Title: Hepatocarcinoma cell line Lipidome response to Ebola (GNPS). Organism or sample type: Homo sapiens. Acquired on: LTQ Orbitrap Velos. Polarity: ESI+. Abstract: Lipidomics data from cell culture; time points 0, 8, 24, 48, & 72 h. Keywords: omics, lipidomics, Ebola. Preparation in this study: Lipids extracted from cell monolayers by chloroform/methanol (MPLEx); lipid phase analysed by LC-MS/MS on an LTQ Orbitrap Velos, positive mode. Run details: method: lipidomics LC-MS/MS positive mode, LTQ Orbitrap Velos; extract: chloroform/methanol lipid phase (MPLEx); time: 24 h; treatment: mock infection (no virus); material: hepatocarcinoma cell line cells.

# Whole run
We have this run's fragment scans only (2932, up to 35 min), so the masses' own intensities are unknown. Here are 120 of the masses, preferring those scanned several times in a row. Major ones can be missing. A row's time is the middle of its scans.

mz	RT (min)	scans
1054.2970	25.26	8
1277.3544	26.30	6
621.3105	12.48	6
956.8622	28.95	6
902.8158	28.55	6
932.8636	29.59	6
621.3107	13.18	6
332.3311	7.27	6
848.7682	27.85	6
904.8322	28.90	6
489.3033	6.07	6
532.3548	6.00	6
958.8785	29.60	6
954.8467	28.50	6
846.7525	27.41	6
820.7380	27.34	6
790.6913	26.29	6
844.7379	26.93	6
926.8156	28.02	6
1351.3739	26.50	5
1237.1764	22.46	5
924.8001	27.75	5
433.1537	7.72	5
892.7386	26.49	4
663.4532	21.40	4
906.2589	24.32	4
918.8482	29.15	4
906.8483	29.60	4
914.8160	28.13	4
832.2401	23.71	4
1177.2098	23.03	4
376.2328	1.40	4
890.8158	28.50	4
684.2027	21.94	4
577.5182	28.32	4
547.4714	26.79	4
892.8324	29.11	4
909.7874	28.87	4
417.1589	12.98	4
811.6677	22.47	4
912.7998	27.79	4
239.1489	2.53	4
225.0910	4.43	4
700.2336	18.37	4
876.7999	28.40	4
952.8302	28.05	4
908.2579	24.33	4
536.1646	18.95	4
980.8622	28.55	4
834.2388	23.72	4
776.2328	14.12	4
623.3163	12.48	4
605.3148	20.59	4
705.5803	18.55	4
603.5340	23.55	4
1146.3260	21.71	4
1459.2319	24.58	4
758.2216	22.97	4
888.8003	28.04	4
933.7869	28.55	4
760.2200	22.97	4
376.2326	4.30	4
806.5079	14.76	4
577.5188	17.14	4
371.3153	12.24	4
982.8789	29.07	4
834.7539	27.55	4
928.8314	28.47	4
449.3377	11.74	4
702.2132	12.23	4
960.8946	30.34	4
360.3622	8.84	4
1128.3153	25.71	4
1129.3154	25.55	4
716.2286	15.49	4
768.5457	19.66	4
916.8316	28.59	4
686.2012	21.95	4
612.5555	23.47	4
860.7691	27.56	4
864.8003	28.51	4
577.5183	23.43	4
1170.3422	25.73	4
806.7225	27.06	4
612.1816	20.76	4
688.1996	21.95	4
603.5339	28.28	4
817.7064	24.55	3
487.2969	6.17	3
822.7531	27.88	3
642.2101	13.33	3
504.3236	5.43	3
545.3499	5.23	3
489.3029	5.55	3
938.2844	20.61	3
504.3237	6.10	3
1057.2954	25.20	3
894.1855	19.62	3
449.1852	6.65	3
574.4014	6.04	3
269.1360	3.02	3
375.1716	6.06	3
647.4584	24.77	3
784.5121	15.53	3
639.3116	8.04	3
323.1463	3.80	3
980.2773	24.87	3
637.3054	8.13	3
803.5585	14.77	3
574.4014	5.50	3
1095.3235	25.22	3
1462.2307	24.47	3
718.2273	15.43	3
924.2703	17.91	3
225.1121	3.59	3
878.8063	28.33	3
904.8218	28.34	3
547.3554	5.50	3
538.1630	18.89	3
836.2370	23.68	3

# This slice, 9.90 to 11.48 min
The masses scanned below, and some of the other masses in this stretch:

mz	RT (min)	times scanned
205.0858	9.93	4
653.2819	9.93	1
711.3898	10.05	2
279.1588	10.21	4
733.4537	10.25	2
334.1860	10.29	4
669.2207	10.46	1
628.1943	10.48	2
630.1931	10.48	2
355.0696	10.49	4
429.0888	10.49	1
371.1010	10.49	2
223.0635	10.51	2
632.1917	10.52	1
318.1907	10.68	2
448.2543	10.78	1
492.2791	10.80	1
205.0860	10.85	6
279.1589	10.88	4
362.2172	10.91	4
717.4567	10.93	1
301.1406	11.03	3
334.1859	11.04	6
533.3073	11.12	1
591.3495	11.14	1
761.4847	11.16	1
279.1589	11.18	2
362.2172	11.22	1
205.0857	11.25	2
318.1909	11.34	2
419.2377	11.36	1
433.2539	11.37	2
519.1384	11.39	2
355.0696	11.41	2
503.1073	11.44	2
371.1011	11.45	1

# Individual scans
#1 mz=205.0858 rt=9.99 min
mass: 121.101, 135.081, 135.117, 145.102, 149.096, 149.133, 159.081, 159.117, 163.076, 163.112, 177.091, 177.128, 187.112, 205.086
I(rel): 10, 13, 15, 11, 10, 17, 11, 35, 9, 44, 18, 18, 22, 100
Tentative composition C12H13O3+. This scan alone may not settle the call.

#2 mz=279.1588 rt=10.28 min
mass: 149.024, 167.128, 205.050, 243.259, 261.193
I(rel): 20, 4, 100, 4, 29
Tentative composition C16H23O4+. Some main peaks are unassigned, so the spectrum may be mixed.

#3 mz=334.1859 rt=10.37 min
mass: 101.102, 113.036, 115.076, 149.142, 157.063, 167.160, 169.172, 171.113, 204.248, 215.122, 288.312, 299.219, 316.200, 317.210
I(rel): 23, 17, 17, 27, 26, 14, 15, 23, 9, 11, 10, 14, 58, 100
Tentative composition C15H28NO7+. This scan alone may not settle the call. Some main peaks are unassigned, so the spectrum may be mixed.

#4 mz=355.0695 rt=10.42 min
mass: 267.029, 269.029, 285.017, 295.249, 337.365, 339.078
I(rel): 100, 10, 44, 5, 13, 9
Likely siloxane background ion. This scan alone may not settle the call. (p = 0.93)

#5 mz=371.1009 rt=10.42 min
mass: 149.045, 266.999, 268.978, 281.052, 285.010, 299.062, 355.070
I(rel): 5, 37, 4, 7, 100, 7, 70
Likely siloxane background ion. This scan alone may not settle the call. (p = 0.93)

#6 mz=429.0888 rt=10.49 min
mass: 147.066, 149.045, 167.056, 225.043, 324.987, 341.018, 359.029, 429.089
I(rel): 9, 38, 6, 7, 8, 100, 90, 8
Likely siloxane background ion. (p = 0.95)

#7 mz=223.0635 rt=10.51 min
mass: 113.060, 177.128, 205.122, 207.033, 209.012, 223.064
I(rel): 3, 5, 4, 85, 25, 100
Likely siloxane background ion. (p = 0.95)

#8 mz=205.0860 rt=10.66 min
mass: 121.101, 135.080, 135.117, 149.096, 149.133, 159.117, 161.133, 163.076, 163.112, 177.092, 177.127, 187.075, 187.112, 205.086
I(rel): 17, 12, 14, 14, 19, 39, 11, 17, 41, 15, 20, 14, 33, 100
Tentative composition C12H13O3+. This scan alone may not settle the call.

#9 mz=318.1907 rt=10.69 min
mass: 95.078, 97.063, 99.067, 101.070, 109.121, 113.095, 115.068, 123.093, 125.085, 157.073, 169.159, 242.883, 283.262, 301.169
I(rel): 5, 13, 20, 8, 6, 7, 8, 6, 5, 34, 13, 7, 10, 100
Ion formula C15H28NO6+; adduct and structure open. This scan alone may not settle the call.

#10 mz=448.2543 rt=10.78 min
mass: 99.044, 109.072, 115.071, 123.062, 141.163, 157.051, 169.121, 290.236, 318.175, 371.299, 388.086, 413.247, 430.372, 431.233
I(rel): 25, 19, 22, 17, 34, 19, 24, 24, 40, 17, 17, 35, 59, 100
By mass alone: 157.051 C8H5N4+, 99.044 C5H7O2+. No formula scored well. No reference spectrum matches.

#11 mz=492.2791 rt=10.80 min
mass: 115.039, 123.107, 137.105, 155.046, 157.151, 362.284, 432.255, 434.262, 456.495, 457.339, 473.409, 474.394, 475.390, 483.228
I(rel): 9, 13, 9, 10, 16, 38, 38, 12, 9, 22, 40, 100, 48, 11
By mass alone: 155.046 C6H7N2O3+, 115.039 C5H7O3+. No formula scored well. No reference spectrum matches.

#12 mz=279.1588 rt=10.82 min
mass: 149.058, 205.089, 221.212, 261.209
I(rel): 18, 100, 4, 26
Ion formula C16H23O4+; adduct and structure open. This scan alone may not settle the call. Some main peaks are unassigned, so the spectrum may be mixed.

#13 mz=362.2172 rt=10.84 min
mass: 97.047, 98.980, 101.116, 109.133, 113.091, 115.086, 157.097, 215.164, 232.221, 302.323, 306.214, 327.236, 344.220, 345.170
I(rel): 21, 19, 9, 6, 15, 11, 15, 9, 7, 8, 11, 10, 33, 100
Ion formula C17H32NO7+; adduct and structure open. This scan alone may not settle the call. Some main peaks are unassigned, so the spectrum may be mixed.

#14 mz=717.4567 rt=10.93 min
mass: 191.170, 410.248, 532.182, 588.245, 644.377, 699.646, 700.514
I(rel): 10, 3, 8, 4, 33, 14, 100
Tentative composition C42H61N4O6+. Another ion of the same compound would help confirm this. Some main peaks are unassigned, so the spectrum may be mixed.

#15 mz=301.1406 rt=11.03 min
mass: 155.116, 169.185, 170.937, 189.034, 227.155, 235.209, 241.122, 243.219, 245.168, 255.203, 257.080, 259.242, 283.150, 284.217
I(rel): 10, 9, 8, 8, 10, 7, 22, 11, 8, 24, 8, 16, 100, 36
Tentative composition C16H22NaO4+. Some main peaks are unassigned, so the spectrum may be mixed.

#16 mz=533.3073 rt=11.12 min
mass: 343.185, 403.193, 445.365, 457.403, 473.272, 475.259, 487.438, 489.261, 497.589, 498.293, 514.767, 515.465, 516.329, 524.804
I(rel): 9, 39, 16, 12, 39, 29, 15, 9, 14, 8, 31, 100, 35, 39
Tentative composition C28H46NaO8+. This scan alone may not settle the call. Some main peaks are unassigned, so the spectrum may be mixed.

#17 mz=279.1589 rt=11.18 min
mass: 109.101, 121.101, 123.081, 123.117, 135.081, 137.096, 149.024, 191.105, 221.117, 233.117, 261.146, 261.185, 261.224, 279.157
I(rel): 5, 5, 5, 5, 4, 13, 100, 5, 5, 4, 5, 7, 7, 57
Likely formula C16H22O4 ([M+H]+, ion C16H23O4+). (p = 0.99). Class: Benzene and substituted derivatives.
Structure candidates for C16H22O4 [M+H]+, most likely first: Dibutyl phthalate, CCCCOC(=O)c1ccccc1C(=O)OCCCC 0.20; Octyl hydrogen phthalate, CCCCCCCCOC(=O)c1ccccc1C(=O)O 0.04; Diisobutyl phthalate, CC(C)COC(=O)c1ccccc1C(=O)OCC(C)C 0.04; other 0.72
Assigned peaks: 109.101: C8H13+; 121.101: C9H13+; 123.081: C8H11O+; 123.117: C9H15+; 137.096: C9H13O+; 149.024: C8H5O3+; 221.117: C13H17O3+; 279.157: C16H23O4+ (precursor)

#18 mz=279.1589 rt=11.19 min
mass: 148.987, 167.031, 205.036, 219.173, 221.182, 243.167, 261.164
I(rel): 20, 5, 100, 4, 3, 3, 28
Ion formula C16H23O4+; adduct and structure open. This scan alone may not settle the call. Some main peaks are unassigned, so the spectrum may be mixed.

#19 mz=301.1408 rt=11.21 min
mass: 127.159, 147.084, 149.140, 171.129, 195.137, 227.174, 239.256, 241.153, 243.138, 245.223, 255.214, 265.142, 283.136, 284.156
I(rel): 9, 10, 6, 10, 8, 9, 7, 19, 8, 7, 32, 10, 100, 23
Ion formula C16H22NaO4+; adduct and structure open. Another ion of the same compound would help confirm this. Some main peaks are unassigned, so the spectrum may be mixed.

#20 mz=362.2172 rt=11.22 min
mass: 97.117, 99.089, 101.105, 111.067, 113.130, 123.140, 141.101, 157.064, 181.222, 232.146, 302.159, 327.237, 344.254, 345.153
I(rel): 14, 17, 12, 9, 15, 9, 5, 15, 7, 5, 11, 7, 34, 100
Ion formula C17H32NO7+; adduct and structure open. This scan alone may not settle the call. Some main peaks are unassigned, so the spectrum may be mixed.

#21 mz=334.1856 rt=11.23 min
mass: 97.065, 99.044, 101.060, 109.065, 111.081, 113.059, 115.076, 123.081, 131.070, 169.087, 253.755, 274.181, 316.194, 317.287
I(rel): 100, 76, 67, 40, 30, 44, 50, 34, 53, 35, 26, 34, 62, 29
Tentative composition C15H28NO7+. This scan alone may not settle the call. (p = 0.74).
Assigned peaks: 97.065: C6H9O+; 99.044: C5H7O2+; 101.060: C5H9O2+; 109.065: C7H9O+; 111.081: C7H11O+; 113.059: C6H9O2+; 115.076: C6H11O2+; 123.081: C8H11O+; 131.070: C6H11O3+; 169.087: C9H13O3+

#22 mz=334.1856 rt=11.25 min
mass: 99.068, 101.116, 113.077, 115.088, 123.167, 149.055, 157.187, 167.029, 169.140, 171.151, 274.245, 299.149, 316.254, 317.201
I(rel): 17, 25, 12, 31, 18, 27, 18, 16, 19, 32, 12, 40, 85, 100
Tentative composition C15H28NO7+. This scan alone may not settle the call. Some main peaks are unassigned, so the spectrum may be mixed.

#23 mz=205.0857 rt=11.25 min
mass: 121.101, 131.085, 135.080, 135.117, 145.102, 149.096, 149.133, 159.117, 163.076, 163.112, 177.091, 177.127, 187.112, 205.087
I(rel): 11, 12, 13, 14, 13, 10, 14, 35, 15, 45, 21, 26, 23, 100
Ion formula C12H13O3+; adduct and structure open. This scan alone may not settle the call.

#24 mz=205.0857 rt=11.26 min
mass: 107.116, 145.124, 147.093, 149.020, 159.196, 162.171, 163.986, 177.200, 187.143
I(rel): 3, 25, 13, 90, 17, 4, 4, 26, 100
Ion formula C12H13O3+; adduct and structure open. This scan alone may not settle the call. Some main peaks are unassigned, so the spectrum may be mixed.

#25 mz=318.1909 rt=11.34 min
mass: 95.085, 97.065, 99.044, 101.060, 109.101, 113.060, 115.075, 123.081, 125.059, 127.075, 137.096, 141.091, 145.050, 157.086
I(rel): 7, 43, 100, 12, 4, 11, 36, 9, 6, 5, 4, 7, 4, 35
Likely formula C15H24O6 ([M+NH4]+, ion C15H28NO6+). (p = 0.88).
Structure candidates for C15H24O6 [M+NH4]+, most likely first: CC=COC1C(C2COC(C)(C)O2)OC2OC(C)(C)OC21 0.11; other 0.89
Assigned peaks: 95.085: C7H11+; 97.065: C6H9O+; 99.044: C5H7O2+; 101.060: C5H9O2+; 109.101: C8H13+; 113.060: C6H9O2+; 115.075: C6H11O2+; 123.081: C8H11O+; 125.059: C7H9O2+; 127.075: C7H11O2+; 137.096: C9H13O+; 141.091: C8H13O2+; 145.050: C6H9O4+; 157.086: C8H13O3+

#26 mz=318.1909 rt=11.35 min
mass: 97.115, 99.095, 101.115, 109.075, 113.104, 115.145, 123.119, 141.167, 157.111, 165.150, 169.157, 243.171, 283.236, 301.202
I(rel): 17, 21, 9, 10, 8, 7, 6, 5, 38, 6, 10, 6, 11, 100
Ion formula C15H28NO6+; adduct and structure open. This scan alone may not settle the call. Some main peaks are unassigned, so the spectrum may be mixed.

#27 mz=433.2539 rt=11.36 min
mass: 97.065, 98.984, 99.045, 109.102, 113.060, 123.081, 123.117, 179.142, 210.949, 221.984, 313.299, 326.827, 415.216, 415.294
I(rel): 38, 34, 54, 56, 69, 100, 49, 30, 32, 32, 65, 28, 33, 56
By mass alone: 123.117 C9H15+, 123.081 C8H11O+, 113.060 C6H9O2+, 109.102 C8H13+, 99.045 C5H7O2+, 97.065 C6H9O+. No formula scored well. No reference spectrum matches.

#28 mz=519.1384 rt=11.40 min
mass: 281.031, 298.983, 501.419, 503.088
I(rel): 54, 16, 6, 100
Likely siloxane background ion. This scan alone may not settle the call. (p = 0.93)

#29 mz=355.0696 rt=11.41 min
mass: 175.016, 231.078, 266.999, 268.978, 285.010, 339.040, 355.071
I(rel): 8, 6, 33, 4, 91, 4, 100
Likely siloxane background ion. (p = 0.95)

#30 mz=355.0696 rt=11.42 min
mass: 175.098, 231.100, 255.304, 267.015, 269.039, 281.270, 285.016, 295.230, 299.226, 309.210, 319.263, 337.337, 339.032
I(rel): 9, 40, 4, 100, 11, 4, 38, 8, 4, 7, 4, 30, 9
Likely siloxane background ion. This scan alone may not settle the call. (p = 0.93)

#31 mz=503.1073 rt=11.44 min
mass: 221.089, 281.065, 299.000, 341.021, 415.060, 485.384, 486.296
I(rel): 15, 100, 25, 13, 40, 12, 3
Likely siloxane background ion. This scan alone may not settle the call. (p = 0.93)

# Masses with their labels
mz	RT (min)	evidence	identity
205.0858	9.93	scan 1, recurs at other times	tentatively C12H13O3+ (perhaps background, or a peak's tail)
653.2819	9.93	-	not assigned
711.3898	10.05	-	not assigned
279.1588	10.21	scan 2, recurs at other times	tentatively C16H23O4+ (the spectrum may be mixed) (perhaps background, or a peak's tail)
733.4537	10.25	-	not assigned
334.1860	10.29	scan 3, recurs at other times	tentatively C15H28NO7+ (the spectrum may be mixed) (perhaps background, or a peak's tail)
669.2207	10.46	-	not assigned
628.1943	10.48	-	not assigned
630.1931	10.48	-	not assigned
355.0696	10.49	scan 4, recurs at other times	probably a siloxane background ion (perhaps background, or a peak's tail)
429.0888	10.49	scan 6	probably a siloxane background ion
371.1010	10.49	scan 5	probably a siloxane background ion
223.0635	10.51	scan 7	probably a siloxane background ion
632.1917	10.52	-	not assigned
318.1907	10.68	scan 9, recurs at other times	probably C15H28NO6+ (perhaps background, or a peak's tail)
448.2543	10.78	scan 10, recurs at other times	not assigned (perhaps background, or a peak's tail)
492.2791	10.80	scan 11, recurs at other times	not assigned (perhaps background, or a peak's tail)
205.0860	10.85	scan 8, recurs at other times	tentatively C12H13O3+ (perhaps background, or a peak's tail)
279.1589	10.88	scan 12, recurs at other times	probably C16H23O4+ (the spectrum may be mixed) (perhaps background, or a peak's tail)
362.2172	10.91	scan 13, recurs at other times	probably C17H32NO7+ (the spectrum may be mixed) (perhaps background, or a peak's tail)
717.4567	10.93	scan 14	tentatively C42H61N4O6+ (the spectrum may be mixed)
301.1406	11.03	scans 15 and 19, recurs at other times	tentatively C16H22NaO4+ (the spectrum may be mixed) (perhaps background, or a peak's tail)
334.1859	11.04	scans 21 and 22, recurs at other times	tentatively C15H28NO7+ (perhaps background, or a peak's tail)
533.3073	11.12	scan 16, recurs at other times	tentatively C28H46NaO8+ (the spectrum may be mixed) (perhaps background, or a peak's tail)
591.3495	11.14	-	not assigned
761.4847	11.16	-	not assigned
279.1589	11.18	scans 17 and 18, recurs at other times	probably C16H22O4 [M+H]+ (perhaps background, or a peak's tail)
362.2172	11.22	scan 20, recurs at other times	probably C17H32NO7+ (the spectrum may be mixed) (perhaps background, or a peak's tail)
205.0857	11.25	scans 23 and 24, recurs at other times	probably C12H13O3+ (perhaps background, or a peak's tail)
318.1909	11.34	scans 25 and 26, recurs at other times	probably C15H24O6 [M+NH4]+ (perhaps background, or a peak's tail)
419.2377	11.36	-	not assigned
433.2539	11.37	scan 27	not assigned
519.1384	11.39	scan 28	probably a siloxane background ion
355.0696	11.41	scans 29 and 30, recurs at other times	probably a siloxane background ion (perhaps background, or a peak's tail)
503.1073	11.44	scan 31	probably a siloxane background ion
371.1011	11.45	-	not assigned